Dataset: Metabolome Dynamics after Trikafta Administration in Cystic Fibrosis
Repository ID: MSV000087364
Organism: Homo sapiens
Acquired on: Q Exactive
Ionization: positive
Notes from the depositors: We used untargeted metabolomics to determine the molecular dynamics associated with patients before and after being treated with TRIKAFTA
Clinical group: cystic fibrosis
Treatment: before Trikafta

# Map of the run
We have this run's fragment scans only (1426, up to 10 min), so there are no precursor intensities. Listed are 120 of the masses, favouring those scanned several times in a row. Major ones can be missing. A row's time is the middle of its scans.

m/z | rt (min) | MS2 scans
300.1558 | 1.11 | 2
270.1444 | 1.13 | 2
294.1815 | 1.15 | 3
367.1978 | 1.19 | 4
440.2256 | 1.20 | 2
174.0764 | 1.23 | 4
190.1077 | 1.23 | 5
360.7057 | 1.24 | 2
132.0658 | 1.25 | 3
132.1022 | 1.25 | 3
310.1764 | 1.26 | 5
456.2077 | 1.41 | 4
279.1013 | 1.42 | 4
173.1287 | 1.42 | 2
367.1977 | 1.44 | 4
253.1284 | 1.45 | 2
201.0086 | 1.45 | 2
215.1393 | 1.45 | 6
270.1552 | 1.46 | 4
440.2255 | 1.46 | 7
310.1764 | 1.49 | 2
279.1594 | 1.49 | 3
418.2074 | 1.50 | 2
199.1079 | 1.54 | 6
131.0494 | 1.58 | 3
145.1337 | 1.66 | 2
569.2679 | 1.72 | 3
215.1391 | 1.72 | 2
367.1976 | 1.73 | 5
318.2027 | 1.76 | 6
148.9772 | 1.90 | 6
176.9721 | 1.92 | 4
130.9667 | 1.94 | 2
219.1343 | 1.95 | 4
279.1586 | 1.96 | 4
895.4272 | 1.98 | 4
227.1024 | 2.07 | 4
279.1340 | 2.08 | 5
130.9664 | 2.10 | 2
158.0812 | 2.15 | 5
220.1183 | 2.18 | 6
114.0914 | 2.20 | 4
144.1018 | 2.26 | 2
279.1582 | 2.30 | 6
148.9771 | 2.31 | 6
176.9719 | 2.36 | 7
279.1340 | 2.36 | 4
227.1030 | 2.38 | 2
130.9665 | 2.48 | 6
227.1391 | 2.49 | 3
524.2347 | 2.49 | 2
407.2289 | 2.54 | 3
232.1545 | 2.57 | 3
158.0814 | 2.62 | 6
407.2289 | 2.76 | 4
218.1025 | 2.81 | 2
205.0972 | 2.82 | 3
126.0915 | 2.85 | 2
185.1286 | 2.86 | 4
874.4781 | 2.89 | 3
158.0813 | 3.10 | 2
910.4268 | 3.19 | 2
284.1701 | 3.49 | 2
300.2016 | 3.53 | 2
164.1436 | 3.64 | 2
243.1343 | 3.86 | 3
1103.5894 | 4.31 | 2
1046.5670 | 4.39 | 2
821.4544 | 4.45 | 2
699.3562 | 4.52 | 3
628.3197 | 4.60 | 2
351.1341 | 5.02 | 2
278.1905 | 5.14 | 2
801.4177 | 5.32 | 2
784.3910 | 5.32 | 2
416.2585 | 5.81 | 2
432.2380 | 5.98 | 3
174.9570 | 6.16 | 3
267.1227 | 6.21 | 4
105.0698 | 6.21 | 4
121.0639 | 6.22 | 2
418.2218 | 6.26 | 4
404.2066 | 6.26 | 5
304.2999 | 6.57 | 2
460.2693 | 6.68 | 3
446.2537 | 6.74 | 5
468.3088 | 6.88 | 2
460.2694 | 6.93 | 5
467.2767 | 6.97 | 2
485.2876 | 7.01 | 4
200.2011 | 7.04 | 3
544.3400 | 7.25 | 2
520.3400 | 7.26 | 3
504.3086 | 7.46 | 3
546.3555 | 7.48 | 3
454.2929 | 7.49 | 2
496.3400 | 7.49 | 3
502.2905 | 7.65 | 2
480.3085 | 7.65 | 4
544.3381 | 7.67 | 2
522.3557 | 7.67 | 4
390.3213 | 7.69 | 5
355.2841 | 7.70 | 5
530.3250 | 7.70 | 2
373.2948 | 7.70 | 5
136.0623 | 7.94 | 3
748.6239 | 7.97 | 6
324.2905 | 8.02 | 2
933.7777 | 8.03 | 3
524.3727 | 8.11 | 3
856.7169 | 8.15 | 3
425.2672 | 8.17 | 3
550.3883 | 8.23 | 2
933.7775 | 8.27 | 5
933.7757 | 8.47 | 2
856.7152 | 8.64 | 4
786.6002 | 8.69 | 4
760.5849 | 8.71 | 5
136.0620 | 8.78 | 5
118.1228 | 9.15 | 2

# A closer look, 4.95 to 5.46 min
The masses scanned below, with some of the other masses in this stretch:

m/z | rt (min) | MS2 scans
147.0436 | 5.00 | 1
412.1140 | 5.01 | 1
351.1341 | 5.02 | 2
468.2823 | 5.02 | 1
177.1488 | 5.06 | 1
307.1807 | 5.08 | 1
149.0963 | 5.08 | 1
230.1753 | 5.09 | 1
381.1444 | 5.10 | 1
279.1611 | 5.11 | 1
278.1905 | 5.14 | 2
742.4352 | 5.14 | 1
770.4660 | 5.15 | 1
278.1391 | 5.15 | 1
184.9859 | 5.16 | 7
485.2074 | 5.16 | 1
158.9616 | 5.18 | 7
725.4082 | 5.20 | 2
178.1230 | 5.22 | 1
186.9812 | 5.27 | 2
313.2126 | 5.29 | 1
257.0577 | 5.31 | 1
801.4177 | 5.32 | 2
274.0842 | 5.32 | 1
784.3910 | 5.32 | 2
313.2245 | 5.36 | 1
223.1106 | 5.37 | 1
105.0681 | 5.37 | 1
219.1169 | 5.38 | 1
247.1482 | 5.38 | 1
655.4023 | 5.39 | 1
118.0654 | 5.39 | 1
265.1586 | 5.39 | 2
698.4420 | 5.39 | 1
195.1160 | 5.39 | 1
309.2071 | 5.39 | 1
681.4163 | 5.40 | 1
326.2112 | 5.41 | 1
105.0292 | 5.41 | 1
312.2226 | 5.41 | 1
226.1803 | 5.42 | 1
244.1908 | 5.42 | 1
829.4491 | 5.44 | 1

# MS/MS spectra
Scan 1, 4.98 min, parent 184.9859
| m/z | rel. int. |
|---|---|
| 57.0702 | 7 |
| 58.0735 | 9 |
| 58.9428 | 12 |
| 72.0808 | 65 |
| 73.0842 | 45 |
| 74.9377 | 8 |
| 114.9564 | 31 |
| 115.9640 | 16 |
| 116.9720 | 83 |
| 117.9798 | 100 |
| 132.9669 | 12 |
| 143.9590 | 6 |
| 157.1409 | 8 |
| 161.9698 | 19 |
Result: Reads as inorganic or metal-containing ion.

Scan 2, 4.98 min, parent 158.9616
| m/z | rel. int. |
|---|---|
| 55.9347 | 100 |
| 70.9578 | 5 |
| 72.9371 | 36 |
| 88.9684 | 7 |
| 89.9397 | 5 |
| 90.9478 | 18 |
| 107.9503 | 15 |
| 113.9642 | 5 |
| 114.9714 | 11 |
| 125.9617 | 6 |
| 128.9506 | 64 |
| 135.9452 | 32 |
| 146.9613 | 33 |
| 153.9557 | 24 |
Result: Reads as salt cluster ion.

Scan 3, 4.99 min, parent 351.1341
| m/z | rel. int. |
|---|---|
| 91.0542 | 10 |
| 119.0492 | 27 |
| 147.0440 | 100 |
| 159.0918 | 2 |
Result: C20H19N2O4+; most likely C20H18N2O4 as [M+H]+. No structure assigned.
Peak assignments: 147.0440 C9H7O2+; 119.0492 C8H7O+; 91.0542 C7H7+
Possible structures for C20H18N2O4 [M+H]+ (probability): O=C(C=Cc1ccc(O)cc1)NC(Cc1c[nH]c2ccccc12)C(=O)O, p=38%; none of these, p=62%

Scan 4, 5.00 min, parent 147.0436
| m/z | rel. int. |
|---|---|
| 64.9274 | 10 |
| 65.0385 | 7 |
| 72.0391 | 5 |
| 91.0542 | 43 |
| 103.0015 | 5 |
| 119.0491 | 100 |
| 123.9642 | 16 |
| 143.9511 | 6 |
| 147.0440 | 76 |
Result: The ion is C9H7O2+.
Peak assignments: 147.0440 C9H7O2+ (precursor); 119.0491 C8H7O+ (CO lost); 91.0542 C7H7+ (C2O2 lost); 65.0385 C5H5+ (C4H2O2 lost)

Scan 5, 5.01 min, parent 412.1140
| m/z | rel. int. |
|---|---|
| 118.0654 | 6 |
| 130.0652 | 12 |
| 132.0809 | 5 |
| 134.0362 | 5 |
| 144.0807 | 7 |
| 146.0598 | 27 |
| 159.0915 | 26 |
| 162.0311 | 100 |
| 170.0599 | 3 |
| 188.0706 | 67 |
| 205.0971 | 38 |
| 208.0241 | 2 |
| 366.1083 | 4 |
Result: C20H18N3O7+; most likely C20H17N3O7 as [M+H]+. No structure assigned.
Peak assignments: 366.1083 C19H16N3O5+ (CH2O2 lost); 205.0971 C11H13N2O2+; 188.0706 C11H10NO2+; 162.0311 C9H6O3+•; 159.0915 C10H11N2+; 146.0598 C9H8NO+; 144.0807 C10H10N+; 132.0809 C9H10N+; 130.0652 C9H8N+; 118.0654 C8H8N+
Possible structures for C20H17N3O7 [M+H]+ (probability): COC(=O)c1cc(C(=O)NC(Cc2c[nH]c3ccccc23)C(=O)O)cc([N+](=O)[O-])c1 (in silico), p=11%; COC(=O)c1cccc([N+](=O)[O-])c1C(=O)NC(Cc1c[nH]c2ccccc12)C(=O)O (in silico), p=7%; none of these, p=82%

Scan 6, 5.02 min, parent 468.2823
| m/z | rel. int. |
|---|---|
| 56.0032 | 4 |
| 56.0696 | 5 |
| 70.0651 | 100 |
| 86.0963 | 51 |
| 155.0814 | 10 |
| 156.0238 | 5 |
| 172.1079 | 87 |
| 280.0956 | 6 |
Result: Tentative composition C22H38N5O6+.
Peak assignments: 172.1079 C7H14N3O2+; 155.0814 C7H11N2O2+; 86.0963 C5H12N+; 70.0651 C4H8N+

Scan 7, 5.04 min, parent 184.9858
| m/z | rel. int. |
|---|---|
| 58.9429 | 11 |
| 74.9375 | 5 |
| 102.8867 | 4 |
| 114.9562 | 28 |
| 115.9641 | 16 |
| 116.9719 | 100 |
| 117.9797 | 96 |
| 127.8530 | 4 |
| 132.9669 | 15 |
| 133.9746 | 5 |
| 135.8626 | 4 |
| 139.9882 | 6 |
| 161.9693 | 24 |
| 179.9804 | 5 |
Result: Reads as inorganic or metal-containing ion.

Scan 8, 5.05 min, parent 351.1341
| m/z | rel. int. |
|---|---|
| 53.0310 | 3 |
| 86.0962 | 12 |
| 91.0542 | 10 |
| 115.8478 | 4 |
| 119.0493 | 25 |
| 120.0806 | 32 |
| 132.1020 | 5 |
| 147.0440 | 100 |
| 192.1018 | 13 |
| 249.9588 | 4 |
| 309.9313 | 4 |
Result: C20H19N2O4+; most likely C20H18N2O4 as [M+H]+. No structure assigned.
Peak assignments: 192.1018 C11H14NO2+; 147.0440 C9H7O2+; 120.0806 C8H10N+; 119.0493 C8H7O+; 91.0542 C7H7+
Possible structures for C20H18N2O4 [M+H]+ (probability): O=C(C=Cc1ccc(O)cc1)NC(Cc1c[nH]c2ccccc12)C(=O)O, p=12%; none of these, p=88%

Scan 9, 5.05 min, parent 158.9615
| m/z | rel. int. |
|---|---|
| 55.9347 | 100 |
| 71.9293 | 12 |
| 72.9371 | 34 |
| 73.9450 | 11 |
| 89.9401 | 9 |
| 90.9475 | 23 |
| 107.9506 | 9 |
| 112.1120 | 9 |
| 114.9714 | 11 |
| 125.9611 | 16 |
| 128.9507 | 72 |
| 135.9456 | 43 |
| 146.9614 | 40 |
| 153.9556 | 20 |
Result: Reads as salt cluster ion.

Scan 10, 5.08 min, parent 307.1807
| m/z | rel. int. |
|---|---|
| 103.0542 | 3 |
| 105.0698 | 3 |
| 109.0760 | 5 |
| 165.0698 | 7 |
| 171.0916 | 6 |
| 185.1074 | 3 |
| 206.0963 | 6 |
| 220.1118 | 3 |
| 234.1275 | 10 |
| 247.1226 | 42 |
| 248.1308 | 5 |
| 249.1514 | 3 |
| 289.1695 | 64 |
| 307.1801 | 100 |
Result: The ion is C20H23N2O+.
Peak assignments: 307.1801 C20H23N2O+ (precursor); 289.1695 C20H21N2+ (H2O lost); 247.1226 C17H15N2+ (C3H8O lost); 234.1275 C17H16N+ (C3H7NO lost); 220.1118 C16H14N+ (C4H9NO lost); 206.0963 C15H12N+; 185.1074 C12H13N2+; 171.0916 C11H11N2+; 165.0698 C13H9+; 109.0760 C6H9N2+; 105.0698 C8H9+; 103.0542 C8H7+

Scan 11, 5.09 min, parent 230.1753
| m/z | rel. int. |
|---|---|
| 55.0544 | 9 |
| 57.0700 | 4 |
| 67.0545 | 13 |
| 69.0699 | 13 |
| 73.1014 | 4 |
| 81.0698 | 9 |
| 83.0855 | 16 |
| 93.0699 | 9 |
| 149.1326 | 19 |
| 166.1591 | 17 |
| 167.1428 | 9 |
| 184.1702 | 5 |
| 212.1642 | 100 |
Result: C12H24NO3+; most likely C12H23NO3 as [M+H]+. No structure assigned.
Peak assignments: 212.1642 C12H22NO2+ (H2O lost); 184.1702 C11H22NO+ (CH2O2 lost); 167.1428 C11H19O+ (CH5NO2 lost); 166.1591 C11H20N+ (CH2O2 + H2O lost); 149.1326 C11H17+; 93.0699 C7H9+; 83.0855 C6H11+; 81.0698 C6H9+; 69.0699 C5H9+; 67.0545 C5H7+; 57.0700 C4H9+; 55.0544 C4H7+

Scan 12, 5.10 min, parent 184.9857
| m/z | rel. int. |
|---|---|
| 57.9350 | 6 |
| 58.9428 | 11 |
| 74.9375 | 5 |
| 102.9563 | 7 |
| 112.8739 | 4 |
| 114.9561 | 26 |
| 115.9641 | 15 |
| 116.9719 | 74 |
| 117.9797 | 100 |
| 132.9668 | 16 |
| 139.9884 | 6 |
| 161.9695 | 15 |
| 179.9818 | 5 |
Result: Reads as inorganic or metal-containing ion.

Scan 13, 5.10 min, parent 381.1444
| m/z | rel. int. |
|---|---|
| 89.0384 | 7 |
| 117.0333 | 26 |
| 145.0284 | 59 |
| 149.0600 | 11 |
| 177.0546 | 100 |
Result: Likely COc1cc(C=CC(=O)NC(Cc2c[nH]c3ccccc23)C(=O)O)ccc1O or a close isomer (C21H20N2O5, [M+H]+).
Peak assignments: 177.0546 C10H9O3+; 149.0600 C9H9O2+; 145.0284 C9H5O2+; 117.0333 C8H5O+; 89.0384 C7H5+
Possible structures for C21H20N2O5 [M+H]+ (probability): COc1cc(C=CC(=O)NC(Cc2c[nH]c3ccccc23)C(=O)O)ccc1O, p=45%; COc1cc(C=CC(=O)OC(=O)C(N)Cc2c[nH]c3ccccc23)ccc1O (in silico), p=5%; none of these, p=50%

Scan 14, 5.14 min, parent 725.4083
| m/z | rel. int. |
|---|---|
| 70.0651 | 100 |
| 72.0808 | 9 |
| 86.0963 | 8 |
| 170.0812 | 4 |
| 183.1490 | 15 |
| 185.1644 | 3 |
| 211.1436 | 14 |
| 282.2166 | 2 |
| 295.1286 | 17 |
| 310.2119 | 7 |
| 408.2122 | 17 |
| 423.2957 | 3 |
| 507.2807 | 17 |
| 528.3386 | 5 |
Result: By mass alone: 86.0963 C5H12N+, 72.0808 C4H10N+, 70.0651 C4H8N+.

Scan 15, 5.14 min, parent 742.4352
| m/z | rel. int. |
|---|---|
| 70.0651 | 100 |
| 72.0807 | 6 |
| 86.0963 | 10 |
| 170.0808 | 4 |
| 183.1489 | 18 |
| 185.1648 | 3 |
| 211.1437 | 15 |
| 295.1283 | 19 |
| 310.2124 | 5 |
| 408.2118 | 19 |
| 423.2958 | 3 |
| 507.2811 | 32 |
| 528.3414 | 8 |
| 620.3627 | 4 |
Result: By mass alone: 86.0963 C5H12N+, 72.0807 C4H10N+, 70.0651 C4H8N+.

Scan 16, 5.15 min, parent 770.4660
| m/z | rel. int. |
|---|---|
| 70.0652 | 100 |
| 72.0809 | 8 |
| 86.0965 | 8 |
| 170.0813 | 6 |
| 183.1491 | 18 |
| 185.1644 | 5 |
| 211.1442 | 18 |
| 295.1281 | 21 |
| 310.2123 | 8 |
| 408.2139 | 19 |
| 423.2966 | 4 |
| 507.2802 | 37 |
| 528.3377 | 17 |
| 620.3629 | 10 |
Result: By mass alone: 170.0813 C8H12NO3+, 86.0965 C5H12N+, 72.0809 C4H10N+, 70.0652 C4H8N+.

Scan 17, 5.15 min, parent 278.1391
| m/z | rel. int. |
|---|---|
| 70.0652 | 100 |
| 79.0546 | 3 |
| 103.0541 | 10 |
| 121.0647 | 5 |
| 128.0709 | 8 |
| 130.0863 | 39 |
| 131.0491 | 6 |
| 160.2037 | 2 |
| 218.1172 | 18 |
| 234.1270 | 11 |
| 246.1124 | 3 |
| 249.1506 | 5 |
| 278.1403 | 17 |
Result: C15H20NO4+; most likely C15H19NO4 as [M+H]+. No structure assigned. Class: Carboxylic acids and derivatives.
Peak assignments: 278.1403 C15H20NO4+ (precursor); 218.1172 C13H16NO2+ (C2H4O2 lost); 131.0491 C9H7O+; 130.0863 C6H12NO2+; 128.0709 C6H10NO2+; 121.0647 C8H9O+; 103.0541 C8H7+; 70.0652 C4H8N+
Possible structures for C15H19NO4 [M+H]+ (probability): COC(=O)C1CCCN1C(=O)C(O)Cc1ccccc1 (in silico), p=21%; none of these, p=79%

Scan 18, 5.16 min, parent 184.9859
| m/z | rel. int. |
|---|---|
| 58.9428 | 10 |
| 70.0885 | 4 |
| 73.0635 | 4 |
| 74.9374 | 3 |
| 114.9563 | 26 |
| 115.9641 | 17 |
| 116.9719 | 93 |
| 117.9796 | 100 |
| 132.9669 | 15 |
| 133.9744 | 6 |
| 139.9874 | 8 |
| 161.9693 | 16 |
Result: Reads as inorganic or metal-containing ion.

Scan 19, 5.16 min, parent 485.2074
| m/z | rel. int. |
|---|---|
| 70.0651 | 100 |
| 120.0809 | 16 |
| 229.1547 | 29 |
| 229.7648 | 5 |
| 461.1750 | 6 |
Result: Tentative formulas, best first: C29H29N2O5+ 0.29. By mass alone: 120.0809 C8H10N+, 70.0651 C4H8N+.

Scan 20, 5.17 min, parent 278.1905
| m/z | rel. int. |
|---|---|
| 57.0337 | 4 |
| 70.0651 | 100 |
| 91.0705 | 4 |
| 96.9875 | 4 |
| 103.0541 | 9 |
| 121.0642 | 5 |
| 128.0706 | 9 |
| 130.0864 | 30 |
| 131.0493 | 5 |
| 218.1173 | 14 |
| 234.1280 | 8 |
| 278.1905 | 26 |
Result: [M]+ of C20H24N, probably 2-ethyl-1,5-dimethyl-3,3-diphenylpyrrolinium (EDDP), CCC1=[N+](C)C(C)CC1(c1ccccc1)c1ccccc1.
Peak assignments: 278.1905 C20H24N+ (precursor); 234.1280 C17H16N+ (C3H8 lost); 103.0541 C8H7+; 70.0651 C4H8N+
Possible structures for C20H24N [M]+ (probability): 2-ethyl-1,5-dimethyl-3,3-diphenylpyrrolinium (EDDP), CCC1=[N+](C)C(C)CC1(c1ccccc1)c1ccccc1, p=75%; none of these, p=25%

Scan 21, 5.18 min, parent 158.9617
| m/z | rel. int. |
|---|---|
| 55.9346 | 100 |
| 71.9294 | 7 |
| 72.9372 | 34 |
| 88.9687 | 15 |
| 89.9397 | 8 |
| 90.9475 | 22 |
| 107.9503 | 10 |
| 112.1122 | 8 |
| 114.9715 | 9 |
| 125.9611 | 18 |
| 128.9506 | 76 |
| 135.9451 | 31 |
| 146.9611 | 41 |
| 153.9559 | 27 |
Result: Reads as salt cluster ion.

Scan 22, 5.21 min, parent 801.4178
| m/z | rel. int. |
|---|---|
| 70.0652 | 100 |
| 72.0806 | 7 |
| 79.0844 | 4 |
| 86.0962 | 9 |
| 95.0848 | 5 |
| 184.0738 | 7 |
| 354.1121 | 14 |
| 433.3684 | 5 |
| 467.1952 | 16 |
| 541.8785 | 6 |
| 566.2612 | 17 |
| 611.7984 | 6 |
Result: By mass alone: 86.0962 C5H12N+, 72.0806 C4H10N+, 70.0652 C4H8N+.

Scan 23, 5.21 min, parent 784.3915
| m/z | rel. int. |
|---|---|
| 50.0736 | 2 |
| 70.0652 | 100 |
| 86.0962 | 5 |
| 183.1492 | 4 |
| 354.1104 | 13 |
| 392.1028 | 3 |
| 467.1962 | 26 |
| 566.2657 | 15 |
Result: By mass alone: 86.0962 C5H12N+, 70.0652 C4H8N+.

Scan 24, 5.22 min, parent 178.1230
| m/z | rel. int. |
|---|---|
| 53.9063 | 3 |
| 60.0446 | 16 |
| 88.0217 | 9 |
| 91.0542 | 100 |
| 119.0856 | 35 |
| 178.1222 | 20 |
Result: C11H16NO+; most likely C11H15NO as [M+H]+. No structure assigned. Class: Benzene and substituted derivatives.
Peak assignments: 178.1222 C11H16NO+ (precursor); 119.0856 C9H11+ (C2H5NO lost); 91.0542 C7H7+ (C4H9NO lost); 60.0446 C2H6NO+
Possible structures for C11H15NO [M+H]+ (probability): CC(=O)NC(C)Cc1ccccc1, p=17%; N-[(1R)-1-phenylpropyl]acetamide, CCC(NC(C)=O)c1ccccc1, p=7%; none of these, p=76%

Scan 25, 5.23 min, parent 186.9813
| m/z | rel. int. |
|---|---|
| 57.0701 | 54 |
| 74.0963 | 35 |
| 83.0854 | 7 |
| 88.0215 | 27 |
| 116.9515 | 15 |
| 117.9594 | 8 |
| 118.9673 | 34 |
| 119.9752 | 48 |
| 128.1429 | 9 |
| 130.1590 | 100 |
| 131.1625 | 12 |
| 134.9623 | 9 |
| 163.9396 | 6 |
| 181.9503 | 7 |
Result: Reads as inorganic or metal-containing ion. This scan alone may not settle the call.

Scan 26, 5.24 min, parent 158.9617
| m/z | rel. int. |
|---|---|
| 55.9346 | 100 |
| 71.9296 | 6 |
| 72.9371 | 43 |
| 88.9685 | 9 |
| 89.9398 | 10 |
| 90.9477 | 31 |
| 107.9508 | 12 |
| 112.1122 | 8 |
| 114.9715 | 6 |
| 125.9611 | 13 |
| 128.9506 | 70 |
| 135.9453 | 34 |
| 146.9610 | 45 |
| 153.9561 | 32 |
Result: Reads as salt cluster ion.

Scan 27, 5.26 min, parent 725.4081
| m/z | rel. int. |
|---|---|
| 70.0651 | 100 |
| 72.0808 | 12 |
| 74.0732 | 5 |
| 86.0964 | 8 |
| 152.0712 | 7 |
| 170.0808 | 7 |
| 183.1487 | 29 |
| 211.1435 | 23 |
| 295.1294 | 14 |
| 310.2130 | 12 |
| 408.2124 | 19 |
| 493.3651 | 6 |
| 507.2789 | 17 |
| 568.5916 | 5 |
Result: By mass alone: 152.0712 C8H10NO2+, 86.0964 C5H12N+, 72.0808 C4H10N+, 70.0651 C4H8N+.

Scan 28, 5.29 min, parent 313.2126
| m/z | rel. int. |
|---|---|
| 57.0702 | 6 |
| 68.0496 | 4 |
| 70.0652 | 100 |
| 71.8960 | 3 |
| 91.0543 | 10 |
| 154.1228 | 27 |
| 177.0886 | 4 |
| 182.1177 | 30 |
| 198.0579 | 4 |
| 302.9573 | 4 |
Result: C16H29N2O4+; most likely C16H28N2O4 as [M+H]+. No structure assigned.
Peak assignments: 182.1177 C10H16NO2+; 154.1228 C9H16NO+; 91.0543 C7H7+; 70.0652 C4H8N+; 57.0702 C4H9+

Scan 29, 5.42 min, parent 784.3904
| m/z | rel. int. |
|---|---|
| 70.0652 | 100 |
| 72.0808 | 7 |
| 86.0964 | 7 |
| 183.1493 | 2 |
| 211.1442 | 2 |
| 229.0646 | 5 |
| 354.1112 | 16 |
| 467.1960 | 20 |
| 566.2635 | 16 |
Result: By mass alone: 86.0964 C5H12N+, 72.0808 C4H10N+, 70.0652 C4H8N+.

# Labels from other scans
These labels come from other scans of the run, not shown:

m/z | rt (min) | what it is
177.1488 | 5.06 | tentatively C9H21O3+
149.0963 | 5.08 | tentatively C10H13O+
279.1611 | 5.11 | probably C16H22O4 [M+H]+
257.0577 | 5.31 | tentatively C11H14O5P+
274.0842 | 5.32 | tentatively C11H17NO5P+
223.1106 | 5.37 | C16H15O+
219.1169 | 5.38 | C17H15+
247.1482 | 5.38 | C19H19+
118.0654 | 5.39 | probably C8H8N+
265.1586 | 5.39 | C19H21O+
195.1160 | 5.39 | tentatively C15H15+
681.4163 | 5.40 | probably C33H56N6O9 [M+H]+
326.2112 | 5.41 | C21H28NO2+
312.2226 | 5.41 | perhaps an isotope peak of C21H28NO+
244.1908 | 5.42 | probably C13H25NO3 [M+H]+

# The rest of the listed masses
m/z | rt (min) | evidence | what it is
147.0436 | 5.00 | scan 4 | C9H7O2+
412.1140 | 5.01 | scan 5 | probably C20H17N3O7 [M+H]+
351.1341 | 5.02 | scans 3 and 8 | probably C20H18N2O4 [M+H]+
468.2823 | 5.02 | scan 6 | tentatively C22H38N5O6+
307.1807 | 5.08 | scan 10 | C20H23N2O+
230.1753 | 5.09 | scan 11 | probably C12H23NO3 [M+H]+
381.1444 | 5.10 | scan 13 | likely COc1cc(C=CC(=O)NC(Cc2c[nH]c3ccccc23)C(=O)O)ccc1O or an isomer, C21H20N2O5 [M+H]+
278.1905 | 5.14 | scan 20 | likely 2-ethyl-1,5-dimethyl-3,3-diphenylpyrrolinium (EDDP), C20H24N [M]+
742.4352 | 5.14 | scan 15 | no label
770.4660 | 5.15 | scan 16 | no label
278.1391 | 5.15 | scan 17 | probably C15H19NO4 [M+H]+
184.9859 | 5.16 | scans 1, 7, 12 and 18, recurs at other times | probably an inorganic or metal-containing ion (perhaps background, or a peak's tail)
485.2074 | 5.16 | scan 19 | no label
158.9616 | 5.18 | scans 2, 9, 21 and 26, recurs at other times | probably a salt cluster ion (perhaps background, or a peak's tail)
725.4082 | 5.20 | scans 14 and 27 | no label
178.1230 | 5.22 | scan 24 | probably C11H15NO [M+H]+
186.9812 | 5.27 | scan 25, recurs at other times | probably an inorganic or metal-containing ion (perhaps background, or a peak's tail)
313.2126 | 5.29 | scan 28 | probably C16H28N2O4 [M+H]+
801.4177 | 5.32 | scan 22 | no label
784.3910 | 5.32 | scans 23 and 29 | no label
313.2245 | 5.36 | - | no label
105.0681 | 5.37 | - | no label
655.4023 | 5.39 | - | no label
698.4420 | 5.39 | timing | probably [M+NH4]+ of the molecule that gives 681.4163 (C33H56N6O9)
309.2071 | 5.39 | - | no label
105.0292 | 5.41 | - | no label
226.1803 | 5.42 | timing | probably [M+H-H2O]+ of the molecule that gives 244.1908 (C13H25NO3)
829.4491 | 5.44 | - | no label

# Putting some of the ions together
- At 5.40 min, 2 masses probably come from one molecule, C33H56N6O9: 681.4163 [M+H]+ and 698.4420 [M+NH4]+.
- At 5.42 min, 2 masses probably come from one molecule, C13H25NO3: 244.1908 [M+H]+ and 226.1803 [M+H-H2O]+.